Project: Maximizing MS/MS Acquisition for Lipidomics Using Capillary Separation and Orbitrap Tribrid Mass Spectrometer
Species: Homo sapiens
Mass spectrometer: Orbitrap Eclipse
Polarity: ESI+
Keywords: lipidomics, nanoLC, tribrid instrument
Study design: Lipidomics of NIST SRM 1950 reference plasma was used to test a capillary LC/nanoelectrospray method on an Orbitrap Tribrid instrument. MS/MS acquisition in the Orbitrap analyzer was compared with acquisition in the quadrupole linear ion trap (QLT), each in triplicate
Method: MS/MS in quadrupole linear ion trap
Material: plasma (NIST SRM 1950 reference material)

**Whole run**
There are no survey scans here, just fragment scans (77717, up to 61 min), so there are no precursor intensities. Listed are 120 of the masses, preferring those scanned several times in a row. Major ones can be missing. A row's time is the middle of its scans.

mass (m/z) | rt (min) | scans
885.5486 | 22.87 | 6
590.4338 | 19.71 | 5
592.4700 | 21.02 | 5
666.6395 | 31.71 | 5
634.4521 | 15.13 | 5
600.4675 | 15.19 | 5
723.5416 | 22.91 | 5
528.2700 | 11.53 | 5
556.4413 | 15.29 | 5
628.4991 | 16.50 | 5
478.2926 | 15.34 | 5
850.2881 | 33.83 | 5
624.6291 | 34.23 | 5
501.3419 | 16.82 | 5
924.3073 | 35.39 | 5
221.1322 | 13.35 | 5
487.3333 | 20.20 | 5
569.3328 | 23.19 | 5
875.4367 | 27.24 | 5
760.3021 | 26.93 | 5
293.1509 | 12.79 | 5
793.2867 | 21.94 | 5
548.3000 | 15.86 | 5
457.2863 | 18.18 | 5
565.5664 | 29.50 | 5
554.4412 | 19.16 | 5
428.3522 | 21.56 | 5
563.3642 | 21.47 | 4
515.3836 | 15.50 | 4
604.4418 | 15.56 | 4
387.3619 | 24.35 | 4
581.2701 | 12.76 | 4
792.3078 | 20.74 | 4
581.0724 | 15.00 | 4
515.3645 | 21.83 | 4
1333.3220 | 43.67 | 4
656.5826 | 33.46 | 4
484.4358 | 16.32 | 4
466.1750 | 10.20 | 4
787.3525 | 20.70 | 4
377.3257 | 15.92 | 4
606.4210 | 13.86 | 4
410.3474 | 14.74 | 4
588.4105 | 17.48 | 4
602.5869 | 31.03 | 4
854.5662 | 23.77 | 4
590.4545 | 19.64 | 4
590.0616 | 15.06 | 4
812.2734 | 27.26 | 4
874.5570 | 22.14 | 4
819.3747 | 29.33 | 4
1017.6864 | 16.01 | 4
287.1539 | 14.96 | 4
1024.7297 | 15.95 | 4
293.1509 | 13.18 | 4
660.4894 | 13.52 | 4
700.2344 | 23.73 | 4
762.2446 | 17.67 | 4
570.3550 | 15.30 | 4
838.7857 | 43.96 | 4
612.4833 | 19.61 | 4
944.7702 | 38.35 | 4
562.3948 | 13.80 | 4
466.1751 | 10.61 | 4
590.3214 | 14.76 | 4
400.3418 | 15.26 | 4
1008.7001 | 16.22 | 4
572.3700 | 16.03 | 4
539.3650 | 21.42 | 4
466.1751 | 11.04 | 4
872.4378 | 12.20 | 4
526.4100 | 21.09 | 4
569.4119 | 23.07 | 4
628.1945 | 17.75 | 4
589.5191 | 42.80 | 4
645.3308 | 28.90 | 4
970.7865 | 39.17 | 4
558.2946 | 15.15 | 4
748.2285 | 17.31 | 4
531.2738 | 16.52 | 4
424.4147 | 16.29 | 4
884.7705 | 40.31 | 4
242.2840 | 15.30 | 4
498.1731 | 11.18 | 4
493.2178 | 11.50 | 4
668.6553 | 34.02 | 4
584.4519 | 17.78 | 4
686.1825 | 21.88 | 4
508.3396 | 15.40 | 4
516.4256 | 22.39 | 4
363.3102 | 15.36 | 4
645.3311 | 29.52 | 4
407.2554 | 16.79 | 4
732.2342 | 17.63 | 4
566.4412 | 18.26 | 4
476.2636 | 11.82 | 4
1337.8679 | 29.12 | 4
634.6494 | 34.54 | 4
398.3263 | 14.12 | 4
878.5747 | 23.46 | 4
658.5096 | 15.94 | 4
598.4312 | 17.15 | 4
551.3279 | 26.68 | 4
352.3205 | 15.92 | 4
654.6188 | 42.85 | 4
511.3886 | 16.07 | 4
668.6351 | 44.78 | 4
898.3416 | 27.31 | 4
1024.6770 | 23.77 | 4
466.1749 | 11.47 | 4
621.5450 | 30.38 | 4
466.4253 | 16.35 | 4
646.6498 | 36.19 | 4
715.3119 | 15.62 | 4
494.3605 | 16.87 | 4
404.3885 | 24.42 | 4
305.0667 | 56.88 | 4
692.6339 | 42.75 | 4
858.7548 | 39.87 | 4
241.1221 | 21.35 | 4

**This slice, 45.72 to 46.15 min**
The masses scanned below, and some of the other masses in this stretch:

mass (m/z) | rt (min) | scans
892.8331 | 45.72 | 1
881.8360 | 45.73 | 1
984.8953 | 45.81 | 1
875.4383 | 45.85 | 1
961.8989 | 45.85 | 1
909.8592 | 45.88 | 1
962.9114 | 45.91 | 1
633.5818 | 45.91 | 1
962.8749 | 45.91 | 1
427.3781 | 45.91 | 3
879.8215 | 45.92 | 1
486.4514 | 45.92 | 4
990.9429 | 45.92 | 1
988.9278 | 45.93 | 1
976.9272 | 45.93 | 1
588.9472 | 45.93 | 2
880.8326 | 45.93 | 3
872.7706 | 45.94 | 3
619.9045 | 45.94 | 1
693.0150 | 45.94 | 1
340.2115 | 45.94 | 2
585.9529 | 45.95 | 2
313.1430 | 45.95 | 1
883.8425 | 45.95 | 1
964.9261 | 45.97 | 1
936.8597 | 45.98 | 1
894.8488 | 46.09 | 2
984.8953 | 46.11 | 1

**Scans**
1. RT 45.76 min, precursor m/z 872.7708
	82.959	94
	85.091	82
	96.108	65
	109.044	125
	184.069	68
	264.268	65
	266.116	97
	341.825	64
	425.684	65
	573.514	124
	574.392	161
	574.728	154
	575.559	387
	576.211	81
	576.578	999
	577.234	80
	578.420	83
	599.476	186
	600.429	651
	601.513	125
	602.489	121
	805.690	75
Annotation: Ion formula probably C55H102NO6+. Some main peaks are unassigned, so the spectrum may be mixed.

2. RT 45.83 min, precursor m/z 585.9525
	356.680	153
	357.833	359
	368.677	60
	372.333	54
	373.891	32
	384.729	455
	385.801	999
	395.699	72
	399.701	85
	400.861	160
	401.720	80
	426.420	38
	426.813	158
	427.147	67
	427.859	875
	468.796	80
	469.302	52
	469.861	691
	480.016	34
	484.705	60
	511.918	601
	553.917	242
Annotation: Reads as inorganic or metal-containing ion. Confidence 0.65.

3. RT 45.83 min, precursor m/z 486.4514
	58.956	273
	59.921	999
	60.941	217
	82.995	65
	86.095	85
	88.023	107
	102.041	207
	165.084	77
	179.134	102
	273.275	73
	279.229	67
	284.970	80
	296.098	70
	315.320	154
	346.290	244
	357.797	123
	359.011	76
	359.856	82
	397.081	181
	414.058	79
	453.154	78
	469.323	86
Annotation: Ion formula probably C29H60NO4+. Some main peaks are unassigned, so the spectrum may be mixed.

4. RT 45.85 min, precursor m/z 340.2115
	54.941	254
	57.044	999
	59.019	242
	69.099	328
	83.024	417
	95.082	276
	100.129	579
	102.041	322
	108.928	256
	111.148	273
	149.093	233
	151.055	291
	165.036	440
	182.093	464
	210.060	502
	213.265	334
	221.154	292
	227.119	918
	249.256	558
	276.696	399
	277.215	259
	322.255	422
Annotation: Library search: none. No formula scored well.

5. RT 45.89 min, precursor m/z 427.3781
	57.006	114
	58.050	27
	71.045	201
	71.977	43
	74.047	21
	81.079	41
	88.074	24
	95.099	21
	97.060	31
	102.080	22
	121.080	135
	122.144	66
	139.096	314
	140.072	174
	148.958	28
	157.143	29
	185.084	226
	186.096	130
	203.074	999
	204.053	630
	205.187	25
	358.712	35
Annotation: The ion is C26H51O4+. This scan alone may not settle the call. Some main peaks are unassigned, so the spectrum may be mixed.

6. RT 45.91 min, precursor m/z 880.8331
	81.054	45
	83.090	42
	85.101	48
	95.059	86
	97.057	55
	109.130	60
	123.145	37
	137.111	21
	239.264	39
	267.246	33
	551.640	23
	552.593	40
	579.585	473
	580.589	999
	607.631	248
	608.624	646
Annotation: Ion formula probably C55H110NO6+.

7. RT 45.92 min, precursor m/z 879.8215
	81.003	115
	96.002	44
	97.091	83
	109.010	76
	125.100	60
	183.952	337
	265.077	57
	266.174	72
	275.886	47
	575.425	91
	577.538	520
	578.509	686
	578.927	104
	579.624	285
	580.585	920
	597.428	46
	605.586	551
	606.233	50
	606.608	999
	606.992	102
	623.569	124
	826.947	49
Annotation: Ion formula probably C55H108NO6+. The selected precursor is its M+1 isotope peak.

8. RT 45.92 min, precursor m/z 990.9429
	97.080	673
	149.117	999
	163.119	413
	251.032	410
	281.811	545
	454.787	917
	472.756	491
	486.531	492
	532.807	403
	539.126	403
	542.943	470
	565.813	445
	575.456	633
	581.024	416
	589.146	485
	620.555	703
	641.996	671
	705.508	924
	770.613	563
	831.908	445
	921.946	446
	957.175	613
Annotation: Ion formula probably C63H124NO6+. Some main peaks are unassigned, so the spectrum may be mixed.

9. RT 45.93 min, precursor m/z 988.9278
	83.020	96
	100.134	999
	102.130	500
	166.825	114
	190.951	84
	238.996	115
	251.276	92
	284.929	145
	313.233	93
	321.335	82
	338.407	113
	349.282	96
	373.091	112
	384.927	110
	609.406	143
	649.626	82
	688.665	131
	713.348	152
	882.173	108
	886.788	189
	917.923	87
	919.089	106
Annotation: Ion formula probably C63H122NO6+. Some main peaks are unassigned, so the spectrum may be mixed.

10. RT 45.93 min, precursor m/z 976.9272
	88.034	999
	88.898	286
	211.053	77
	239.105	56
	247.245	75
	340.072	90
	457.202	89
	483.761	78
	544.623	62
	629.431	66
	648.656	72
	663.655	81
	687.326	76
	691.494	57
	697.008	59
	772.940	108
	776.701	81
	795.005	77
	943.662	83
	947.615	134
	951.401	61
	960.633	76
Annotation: Ion formula probably C62H122NO6+. Some main peaks are unassigned, so the spectrum may be mixed.

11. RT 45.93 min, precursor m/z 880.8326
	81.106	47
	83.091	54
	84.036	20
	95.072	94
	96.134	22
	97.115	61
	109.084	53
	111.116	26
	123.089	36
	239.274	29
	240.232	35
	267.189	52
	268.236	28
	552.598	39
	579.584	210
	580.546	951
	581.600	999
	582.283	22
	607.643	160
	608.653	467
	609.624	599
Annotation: Ion formula probably C55H110NO6+.

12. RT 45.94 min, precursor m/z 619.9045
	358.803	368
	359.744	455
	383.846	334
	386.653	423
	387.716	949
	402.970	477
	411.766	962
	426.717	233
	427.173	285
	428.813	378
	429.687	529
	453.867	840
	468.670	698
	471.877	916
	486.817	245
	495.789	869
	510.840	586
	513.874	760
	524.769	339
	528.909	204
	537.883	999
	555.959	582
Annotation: Reads as inorganic or metal-containing ion. Confidence 0.65.

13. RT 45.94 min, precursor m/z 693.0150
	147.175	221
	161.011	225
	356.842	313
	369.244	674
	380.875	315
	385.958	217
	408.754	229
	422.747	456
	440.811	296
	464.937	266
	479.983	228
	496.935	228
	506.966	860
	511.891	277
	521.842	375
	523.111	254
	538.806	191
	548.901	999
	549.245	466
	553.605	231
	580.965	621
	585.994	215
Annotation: Reads as inorganic or metal-containing ion. Confidence 0.65.

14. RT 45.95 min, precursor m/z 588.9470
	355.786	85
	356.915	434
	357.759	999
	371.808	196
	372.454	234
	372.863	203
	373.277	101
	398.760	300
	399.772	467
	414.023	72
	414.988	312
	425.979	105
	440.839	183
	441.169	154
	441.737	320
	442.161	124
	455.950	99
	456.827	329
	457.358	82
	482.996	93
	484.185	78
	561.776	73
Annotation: Reads as inorganic or metal-containing ion. Confidence 0.65.

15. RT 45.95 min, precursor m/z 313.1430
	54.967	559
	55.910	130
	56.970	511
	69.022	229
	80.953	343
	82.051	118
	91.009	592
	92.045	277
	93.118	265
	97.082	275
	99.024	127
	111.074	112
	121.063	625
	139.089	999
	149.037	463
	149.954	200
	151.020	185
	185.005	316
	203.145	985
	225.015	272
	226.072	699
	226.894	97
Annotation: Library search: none. No formula scored well.

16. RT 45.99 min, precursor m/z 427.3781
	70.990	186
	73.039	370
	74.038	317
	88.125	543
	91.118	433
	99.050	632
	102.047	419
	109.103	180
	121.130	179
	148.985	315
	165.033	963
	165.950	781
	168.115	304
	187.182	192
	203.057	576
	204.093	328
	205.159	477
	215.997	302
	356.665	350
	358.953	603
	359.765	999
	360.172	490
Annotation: The ion is C26H51O4+. This scan alone may not settle the call. Some main peaks are unassigned, so the spectrum may be mixed.

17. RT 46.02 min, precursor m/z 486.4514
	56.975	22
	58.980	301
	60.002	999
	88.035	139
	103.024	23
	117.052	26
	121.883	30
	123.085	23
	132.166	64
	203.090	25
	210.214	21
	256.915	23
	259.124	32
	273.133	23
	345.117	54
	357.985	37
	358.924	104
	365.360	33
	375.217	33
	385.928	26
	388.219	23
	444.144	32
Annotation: Ion formula probably C29H60NO4+. This scan alone may not settle the call. Some main peaks are unassigned, so the spectrum may be mixed.

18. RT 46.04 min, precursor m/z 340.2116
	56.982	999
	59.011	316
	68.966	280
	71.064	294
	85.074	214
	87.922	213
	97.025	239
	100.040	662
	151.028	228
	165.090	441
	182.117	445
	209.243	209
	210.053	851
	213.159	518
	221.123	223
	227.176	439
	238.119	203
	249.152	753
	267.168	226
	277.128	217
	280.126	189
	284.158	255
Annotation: Ion formula probably C18H30NO5+.

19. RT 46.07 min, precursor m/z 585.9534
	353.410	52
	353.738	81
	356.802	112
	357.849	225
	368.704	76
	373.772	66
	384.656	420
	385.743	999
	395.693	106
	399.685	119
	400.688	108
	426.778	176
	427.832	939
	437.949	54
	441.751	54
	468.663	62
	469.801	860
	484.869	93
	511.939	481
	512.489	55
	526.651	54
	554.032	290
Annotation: Reads as inorganic or metal-containing ion. Confidence 0.65.

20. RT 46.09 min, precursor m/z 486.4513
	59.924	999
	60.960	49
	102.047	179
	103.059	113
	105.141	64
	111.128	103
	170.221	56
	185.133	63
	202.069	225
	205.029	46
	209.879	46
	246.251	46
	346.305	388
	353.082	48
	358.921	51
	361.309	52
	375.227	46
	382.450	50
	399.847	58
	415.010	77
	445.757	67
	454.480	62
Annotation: Ion formula probably C29H60NO4+. Some main peaks are unassigned, so the spectrum may be mixed.

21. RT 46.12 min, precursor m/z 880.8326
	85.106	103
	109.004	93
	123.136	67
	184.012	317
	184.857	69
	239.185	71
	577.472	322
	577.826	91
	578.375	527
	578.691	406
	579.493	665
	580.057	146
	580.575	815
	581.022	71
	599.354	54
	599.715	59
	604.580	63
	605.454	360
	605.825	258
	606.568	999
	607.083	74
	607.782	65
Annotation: Ion formula probably C55H110NO6+.

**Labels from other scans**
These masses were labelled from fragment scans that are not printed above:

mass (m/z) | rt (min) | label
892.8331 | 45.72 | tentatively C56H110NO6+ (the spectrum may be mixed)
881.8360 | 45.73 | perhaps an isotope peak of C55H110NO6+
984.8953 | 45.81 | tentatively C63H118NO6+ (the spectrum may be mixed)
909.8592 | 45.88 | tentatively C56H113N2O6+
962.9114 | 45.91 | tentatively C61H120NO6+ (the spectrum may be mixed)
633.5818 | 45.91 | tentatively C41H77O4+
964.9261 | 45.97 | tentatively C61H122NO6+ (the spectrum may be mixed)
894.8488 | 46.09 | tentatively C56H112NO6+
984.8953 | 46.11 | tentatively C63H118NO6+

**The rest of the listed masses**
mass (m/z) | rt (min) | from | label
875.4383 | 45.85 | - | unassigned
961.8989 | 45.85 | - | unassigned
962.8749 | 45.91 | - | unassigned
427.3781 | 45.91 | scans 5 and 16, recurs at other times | probably C26H51O4+ (the spectrum may be mixed) (perhaps background, or a peak's tail)
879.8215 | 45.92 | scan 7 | perhaps an isotope peak of C55H108NO6+
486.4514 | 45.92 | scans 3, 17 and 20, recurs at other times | tentatively C29H60NO4+ (the spectrum may be mixed) (perhaps background, or a peak's tail)
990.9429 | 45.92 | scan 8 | tentatively C63H124NO6+ (the spectrum may be mixed)
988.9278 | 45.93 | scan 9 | tentatively C63H122NO6+ (the spectrum may be mixed)
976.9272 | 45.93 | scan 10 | tentatively C62H122NO6+ (the spectrum may be mixed)
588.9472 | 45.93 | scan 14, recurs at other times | probably an inorganic or metal-containing ion (perhaps background, or a peak's tail)
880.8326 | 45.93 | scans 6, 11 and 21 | tentatively C55H110NO6+
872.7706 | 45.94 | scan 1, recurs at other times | tentatively C55H102NO6+ (the spectrum may be mixed) (perhaps background, or a peak's tail)
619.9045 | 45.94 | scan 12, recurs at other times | probably an inorganic or metal-containing ion (perhaps background, or a peak's tail)
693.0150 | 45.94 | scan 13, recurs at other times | probably an inorganic or metal-containing ion (perhaps background, or a peak's tail)
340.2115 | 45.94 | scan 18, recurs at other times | tentatively C18H30NO5+ (perhaps background, or a peak's tail)
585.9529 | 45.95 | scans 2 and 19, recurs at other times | probably an inorganic or metal-containing ion (perhaps background, or a peak's tail)
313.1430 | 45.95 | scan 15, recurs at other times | unassigned (perhaps background, or a peak's tail)
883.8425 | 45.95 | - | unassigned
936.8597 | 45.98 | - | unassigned